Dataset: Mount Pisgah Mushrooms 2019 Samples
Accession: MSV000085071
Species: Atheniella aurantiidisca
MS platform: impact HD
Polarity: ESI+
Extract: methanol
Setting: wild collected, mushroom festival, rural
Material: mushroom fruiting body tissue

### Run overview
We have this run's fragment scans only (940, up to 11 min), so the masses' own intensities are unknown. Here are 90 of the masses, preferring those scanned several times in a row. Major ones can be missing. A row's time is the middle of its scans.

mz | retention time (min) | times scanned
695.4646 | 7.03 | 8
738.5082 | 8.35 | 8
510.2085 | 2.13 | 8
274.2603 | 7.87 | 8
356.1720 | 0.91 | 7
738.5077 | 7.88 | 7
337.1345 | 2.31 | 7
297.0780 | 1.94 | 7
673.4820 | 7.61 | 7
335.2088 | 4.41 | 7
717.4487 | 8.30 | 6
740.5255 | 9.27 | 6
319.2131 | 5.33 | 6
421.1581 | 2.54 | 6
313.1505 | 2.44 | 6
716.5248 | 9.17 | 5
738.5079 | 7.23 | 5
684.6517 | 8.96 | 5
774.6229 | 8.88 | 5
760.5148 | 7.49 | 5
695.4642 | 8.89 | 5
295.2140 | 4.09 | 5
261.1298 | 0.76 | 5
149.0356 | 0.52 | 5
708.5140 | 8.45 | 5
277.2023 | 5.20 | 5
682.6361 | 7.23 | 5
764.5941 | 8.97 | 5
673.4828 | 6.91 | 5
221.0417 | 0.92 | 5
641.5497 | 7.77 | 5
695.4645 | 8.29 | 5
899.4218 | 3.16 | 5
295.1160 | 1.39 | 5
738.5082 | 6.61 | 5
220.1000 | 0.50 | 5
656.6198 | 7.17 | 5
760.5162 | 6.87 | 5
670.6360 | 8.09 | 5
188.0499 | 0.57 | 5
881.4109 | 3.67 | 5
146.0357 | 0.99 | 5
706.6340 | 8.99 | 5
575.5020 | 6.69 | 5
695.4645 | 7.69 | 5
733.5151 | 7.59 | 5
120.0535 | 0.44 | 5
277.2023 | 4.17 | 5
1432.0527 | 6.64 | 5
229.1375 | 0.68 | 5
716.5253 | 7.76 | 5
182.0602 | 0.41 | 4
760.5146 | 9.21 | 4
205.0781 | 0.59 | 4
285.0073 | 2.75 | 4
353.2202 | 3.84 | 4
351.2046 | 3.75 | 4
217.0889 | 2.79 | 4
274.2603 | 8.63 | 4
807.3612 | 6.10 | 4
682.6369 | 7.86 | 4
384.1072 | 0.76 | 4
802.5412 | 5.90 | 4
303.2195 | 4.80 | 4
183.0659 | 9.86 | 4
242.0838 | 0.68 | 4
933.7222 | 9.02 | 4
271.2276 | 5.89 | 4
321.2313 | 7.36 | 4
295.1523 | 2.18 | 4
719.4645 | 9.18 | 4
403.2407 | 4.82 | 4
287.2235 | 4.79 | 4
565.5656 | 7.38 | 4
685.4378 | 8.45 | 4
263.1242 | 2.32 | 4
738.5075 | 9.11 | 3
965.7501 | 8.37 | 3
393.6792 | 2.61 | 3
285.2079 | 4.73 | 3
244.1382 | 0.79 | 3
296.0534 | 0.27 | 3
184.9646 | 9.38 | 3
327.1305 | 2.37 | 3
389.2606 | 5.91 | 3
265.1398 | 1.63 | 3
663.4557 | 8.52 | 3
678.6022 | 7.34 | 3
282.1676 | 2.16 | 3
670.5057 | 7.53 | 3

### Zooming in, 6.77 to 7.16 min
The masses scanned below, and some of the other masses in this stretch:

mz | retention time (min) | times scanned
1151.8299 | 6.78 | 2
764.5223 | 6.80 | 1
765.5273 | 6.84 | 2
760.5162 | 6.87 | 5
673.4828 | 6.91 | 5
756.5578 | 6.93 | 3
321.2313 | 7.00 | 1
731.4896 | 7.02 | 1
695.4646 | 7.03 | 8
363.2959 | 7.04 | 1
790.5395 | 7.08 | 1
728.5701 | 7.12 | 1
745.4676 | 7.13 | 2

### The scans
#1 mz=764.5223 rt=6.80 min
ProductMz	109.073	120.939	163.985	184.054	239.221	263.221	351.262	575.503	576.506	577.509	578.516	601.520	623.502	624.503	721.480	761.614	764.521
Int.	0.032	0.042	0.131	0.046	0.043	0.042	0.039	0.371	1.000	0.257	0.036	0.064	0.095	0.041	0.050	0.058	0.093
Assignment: Likely the lipid PE 36:3 (C41H76NO8P, [M+Na]+). Another ion of the same compound would help confirm this. (p = 0.87).
Annotated peaks:
- 263.221: C14H31O4+
- 721.480: C39H71NaO8P+
- 764.521: C41H76NNaO8P+ precursor

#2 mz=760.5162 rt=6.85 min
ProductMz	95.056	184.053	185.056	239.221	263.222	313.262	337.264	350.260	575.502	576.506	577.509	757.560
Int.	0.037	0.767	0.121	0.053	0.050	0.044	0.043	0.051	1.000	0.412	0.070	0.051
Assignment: Level 3: PS 34:2 | C40H74NO10P | [M+H]+.
Annotated peaks:
- 263.222: C14H31O4+
- 575.502: C37H67O4+

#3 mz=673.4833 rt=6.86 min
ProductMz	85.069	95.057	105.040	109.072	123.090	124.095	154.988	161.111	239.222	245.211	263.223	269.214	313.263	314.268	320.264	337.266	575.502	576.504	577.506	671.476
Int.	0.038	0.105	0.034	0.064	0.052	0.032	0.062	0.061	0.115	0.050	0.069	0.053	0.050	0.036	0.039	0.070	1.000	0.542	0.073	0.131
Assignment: C37H70O8P+; most likely C37H69O8P as [M+H]+. No structure assigned. (p = 0.94). Class: Glycerophospholipids.
Annotated peaks:
- 245.211: C14H29O3+
- 575.502: C37H67O4+

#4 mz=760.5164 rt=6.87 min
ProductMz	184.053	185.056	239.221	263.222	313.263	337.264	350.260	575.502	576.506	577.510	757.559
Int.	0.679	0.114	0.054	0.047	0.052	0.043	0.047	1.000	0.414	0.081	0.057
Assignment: Level 3: PS 34:2 | C40H74NO10P | [M+H]+. Sum composition; the individual chains are not resolved.
Annotated peaks:
- 263.222: C14H31O4+
- 575.502: C37H67O4+

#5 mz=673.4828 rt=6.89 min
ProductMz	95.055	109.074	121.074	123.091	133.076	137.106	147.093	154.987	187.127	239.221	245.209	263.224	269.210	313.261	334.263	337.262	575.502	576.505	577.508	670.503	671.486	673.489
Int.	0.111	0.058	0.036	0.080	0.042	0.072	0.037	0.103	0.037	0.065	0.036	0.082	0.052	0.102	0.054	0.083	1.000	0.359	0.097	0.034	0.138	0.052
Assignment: C37H70O8P+; most likely C37H69O8P as [M+H]+. No structure assigned. (p = 0.95). Class: Glycerophospholipids.
Annotated peaks:
- 269.210: C16H29O3+
- 575.502: C37H67O4+

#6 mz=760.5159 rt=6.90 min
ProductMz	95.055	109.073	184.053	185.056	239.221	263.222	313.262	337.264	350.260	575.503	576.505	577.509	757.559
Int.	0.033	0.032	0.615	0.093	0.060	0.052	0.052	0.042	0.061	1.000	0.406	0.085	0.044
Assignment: Level 3: PS 34:2 | C40H74NO10P | [M+H]+. Sum composition; the individual chains are not resolved.
Annotated peaks:
- 263.222: C14H31O4+
- 575.503: C37H67O4+

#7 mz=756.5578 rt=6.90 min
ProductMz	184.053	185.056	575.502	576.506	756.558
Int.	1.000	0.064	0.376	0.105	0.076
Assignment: Formula candidates: C42H79NO8P+ 0.33.

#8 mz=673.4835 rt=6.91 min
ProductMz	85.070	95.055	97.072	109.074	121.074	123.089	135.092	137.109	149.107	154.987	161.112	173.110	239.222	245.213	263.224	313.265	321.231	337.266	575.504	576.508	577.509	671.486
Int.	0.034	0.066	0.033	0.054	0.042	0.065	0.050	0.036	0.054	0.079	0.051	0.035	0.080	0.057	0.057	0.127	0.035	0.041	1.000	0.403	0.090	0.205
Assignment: C37H70O8P+; most likely C37H69O8P as [M+H]+. No structure assigned. (p = 0.96). Class: Glycerophospholipids.
Annotated peaks:
- 575.504: C37H67O4+

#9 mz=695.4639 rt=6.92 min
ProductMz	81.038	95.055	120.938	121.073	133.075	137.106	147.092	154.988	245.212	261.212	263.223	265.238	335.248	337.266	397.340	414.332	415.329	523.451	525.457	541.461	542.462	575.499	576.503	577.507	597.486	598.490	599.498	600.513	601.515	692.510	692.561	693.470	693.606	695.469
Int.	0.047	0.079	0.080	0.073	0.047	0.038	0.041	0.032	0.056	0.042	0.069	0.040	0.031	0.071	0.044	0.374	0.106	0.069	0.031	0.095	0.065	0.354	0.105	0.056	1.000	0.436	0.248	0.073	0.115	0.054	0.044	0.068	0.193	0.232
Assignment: C37H69NaO8P+; most likely C37H69O8P as [M+Na]+. No structure assigned. (p = 0.88). Class: Glycerophospholipids.
Annotated peaks:
- 245.212: C14H29O3+
- 263.223: C14H31O4+
- 575.499: C35H68NaO4+
- 597.486: C37H66NaO4+
- 695.469: C37H69NaO8P+ precursor

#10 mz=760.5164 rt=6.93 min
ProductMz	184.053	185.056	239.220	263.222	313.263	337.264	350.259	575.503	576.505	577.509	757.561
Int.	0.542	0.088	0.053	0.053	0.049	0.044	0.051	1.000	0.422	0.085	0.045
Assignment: Fragments are those of a phosphatidylserine. Mass fits PS 34:2, C40H74NO10P, as [M+H]+. Sum composition; the individual chains are not resolved.
Annotated peaks:
- 263.222: C14H31O4+
- 575.503: C37H67O4+

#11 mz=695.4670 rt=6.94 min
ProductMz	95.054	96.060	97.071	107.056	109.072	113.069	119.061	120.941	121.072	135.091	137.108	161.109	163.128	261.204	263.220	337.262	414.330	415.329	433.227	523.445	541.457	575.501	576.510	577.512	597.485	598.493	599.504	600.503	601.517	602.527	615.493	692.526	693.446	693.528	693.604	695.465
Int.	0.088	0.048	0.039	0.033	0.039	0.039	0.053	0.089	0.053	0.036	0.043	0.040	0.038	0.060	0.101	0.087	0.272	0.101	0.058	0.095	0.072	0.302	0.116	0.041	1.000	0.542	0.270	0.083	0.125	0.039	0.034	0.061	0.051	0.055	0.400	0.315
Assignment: Likely the lipid PA 34:2 (C37H69O8P, [M+Na]+). Another ion of the same compound would help confirm this. (p = 0.85).
Annotated peaks:
- 541.457: C34H62NaO3+
- 575.501: C35H68NaO4+
- 597.485: C37H66NaO4+
- 598.493: C37H67NaO4+•
- 599.504: C37H68NaO4+
- 695.465: C37H69NaO8P+ precursor

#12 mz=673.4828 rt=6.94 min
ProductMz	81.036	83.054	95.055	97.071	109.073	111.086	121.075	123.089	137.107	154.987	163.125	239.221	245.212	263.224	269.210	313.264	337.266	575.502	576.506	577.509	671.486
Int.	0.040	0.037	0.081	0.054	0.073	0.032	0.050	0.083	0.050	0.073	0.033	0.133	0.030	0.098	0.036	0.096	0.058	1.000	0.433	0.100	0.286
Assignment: C37H70O8P+; most likely C37H69O8P as [M+H]+. No structure assigned. (p = 0.95). Class: Glycerophospholipids.
Annotated peaks:
- 575.502: C37H67O4+

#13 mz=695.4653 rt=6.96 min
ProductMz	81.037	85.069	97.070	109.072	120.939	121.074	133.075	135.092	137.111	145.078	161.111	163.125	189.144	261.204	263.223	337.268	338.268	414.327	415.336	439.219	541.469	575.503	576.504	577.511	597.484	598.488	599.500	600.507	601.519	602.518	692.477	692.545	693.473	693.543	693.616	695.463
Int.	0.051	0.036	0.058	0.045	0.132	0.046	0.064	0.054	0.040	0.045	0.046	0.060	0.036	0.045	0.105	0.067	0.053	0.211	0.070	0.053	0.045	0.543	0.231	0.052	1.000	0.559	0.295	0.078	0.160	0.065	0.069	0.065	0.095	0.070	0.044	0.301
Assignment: Likely the lipid PA 36:5 (C39H67O8P, [M+H]+). A better scan would help confirm this. (p = 0.70).
Annotated peaks:
- 575.503: C37H67O4+
- 597.484: C39H65O4+
- 599.500: C39H67O4+
- 695.463: C39H68O8P+ precursor

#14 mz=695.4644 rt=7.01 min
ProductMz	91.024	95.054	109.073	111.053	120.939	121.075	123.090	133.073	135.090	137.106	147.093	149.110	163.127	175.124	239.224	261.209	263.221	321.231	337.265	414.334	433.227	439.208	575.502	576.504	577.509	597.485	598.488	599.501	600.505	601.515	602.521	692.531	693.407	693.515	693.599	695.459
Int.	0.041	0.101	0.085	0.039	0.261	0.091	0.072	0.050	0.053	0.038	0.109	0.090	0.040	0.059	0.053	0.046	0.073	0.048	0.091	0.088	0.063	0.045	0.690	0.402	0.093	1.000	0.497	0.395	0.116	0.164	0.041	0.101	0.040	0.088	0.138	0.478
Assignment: Likely the lipid PA 34:2 (C37H69O8P, [M+Na]+). A better scan would help confirm this. (p = 0.85).
Annotated peaks:
- 263.221: C14H31O4+
- 575.502: C35H68NaO4+
- 597.485: C37H66NaO4+
- 599.501: C37H68NaO4+
- 695.459: C37H69NaO8P+ precursor

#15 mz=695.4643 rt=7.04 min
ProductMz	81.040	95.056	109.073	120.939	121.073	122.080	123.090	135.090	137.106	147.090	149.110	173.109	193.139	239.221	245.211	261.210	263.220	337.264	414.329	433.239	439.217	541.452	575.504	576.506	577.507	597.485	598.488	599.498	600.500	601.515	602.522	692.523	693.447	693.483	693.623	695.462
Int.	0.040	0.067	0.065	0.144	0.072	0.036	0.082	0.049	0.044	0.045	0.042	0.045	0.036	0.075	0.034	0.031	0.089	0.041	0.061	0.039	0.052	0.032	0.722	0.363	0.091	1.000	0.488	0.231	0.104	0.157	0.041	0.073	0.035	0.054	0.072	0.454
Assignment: Likely the lipid PA 34:2 (C37H69O8P, [M+Na]+).

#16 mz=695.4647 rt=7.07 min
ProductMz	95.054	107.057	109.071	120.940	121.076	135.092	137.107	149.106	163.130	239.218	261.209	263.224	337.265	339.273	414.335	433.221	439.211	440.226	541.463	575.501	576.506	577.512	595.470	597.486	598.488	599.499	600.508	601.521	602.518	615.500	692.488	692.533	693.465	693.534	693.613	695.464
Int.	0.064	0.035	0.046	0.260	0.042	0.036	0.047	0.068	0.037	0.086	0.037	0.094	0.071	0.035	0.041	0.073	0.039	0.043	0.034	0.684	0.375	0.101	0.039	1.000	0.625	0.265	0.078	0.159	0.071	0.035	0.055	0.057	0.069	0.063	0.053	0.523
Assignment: Likely the lipid PA 34:2 (C37H69O8P, [M+Na]+). (p = 0.89).
Annotated peaks:
- 575.501: C35H68NaO4+
- 597.486: C37H66NaO4+
- 599.499: C37H68NaO4+
- 695.464: C37H69NaO8P+ precursor

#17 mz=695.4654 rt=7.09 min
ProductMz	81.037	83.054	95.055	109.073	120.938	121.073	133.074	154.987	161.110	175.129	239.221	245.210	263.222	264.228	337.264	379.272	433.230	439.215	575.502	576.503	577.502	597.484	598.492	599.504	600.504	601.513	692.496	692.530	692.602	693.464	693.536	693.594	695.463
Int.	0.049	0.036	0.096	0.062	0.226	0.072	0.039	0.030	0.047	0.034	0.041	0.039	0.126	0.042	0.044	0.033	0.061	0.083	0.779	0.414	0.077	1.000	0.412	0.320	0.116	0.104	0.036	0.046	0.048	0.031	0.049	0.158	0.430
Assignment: Likely the lipid PA 34:2 (C37H69O8P, [M+Na]+). (p = 0.89).
Annotated peaks:
- 263.222: C14H31O4+
- 575.502: C35H68NaO4+
- 597.484: C37H66NaO4+
- 598.492: C37H67NaO4+•
- 599.504: C37H68NaO4+
- 695.463: C37H69NaO8P+ precursor

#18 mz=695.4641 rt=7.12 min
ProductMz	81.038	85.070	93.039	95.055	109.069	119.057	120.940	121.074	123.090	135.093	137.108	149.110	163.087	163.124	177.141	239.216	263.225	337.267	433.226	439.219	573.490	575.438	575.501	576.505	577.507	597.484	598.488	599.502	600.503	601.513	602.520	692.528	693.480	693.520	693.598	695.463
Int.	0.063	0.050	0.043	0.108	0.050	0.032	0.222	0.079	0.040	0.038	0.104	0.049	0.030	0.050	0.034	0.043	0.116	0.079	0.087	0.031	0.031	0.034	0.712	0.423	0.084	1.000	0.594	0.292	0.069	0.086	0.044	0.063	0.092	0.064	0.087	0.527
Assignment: Likely the lipid PA 34:2 (C37H69O8P, [M+Na]+). (p = 0.89).
Annotated peaks:
- 575.501: C35H68NaO4+
- 597.484: C37H66NaO4+
- 599.502: C37H68NaO4+
- 695.463: C37H69NaO8P+ precursor

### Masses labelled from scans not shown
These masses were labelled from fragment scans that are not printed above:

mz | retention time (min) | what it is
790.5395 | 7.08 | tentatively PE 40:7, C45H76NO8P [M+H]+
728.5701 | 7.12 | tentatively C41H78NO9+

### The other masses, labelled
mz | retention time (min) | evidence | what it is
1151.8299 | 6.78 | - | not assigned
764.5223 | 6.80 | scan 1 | likely PE 36:3, C41H76NO8P [M+Na]+
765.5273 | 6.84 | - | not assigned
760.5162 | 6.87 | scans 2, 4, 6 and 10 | PS 34:2, C40H74NO10P [M+H]+
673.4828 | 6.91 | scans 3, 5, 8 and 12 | probably C37H69O8P [M+H]+
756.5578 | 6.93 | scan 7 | not assigned
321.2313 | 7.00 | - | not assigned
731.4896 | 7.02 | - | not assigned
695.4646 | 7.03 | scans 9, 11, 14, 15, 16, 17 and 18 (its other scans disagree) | likely PA 34:2, C37H69O8P [M+Na]+
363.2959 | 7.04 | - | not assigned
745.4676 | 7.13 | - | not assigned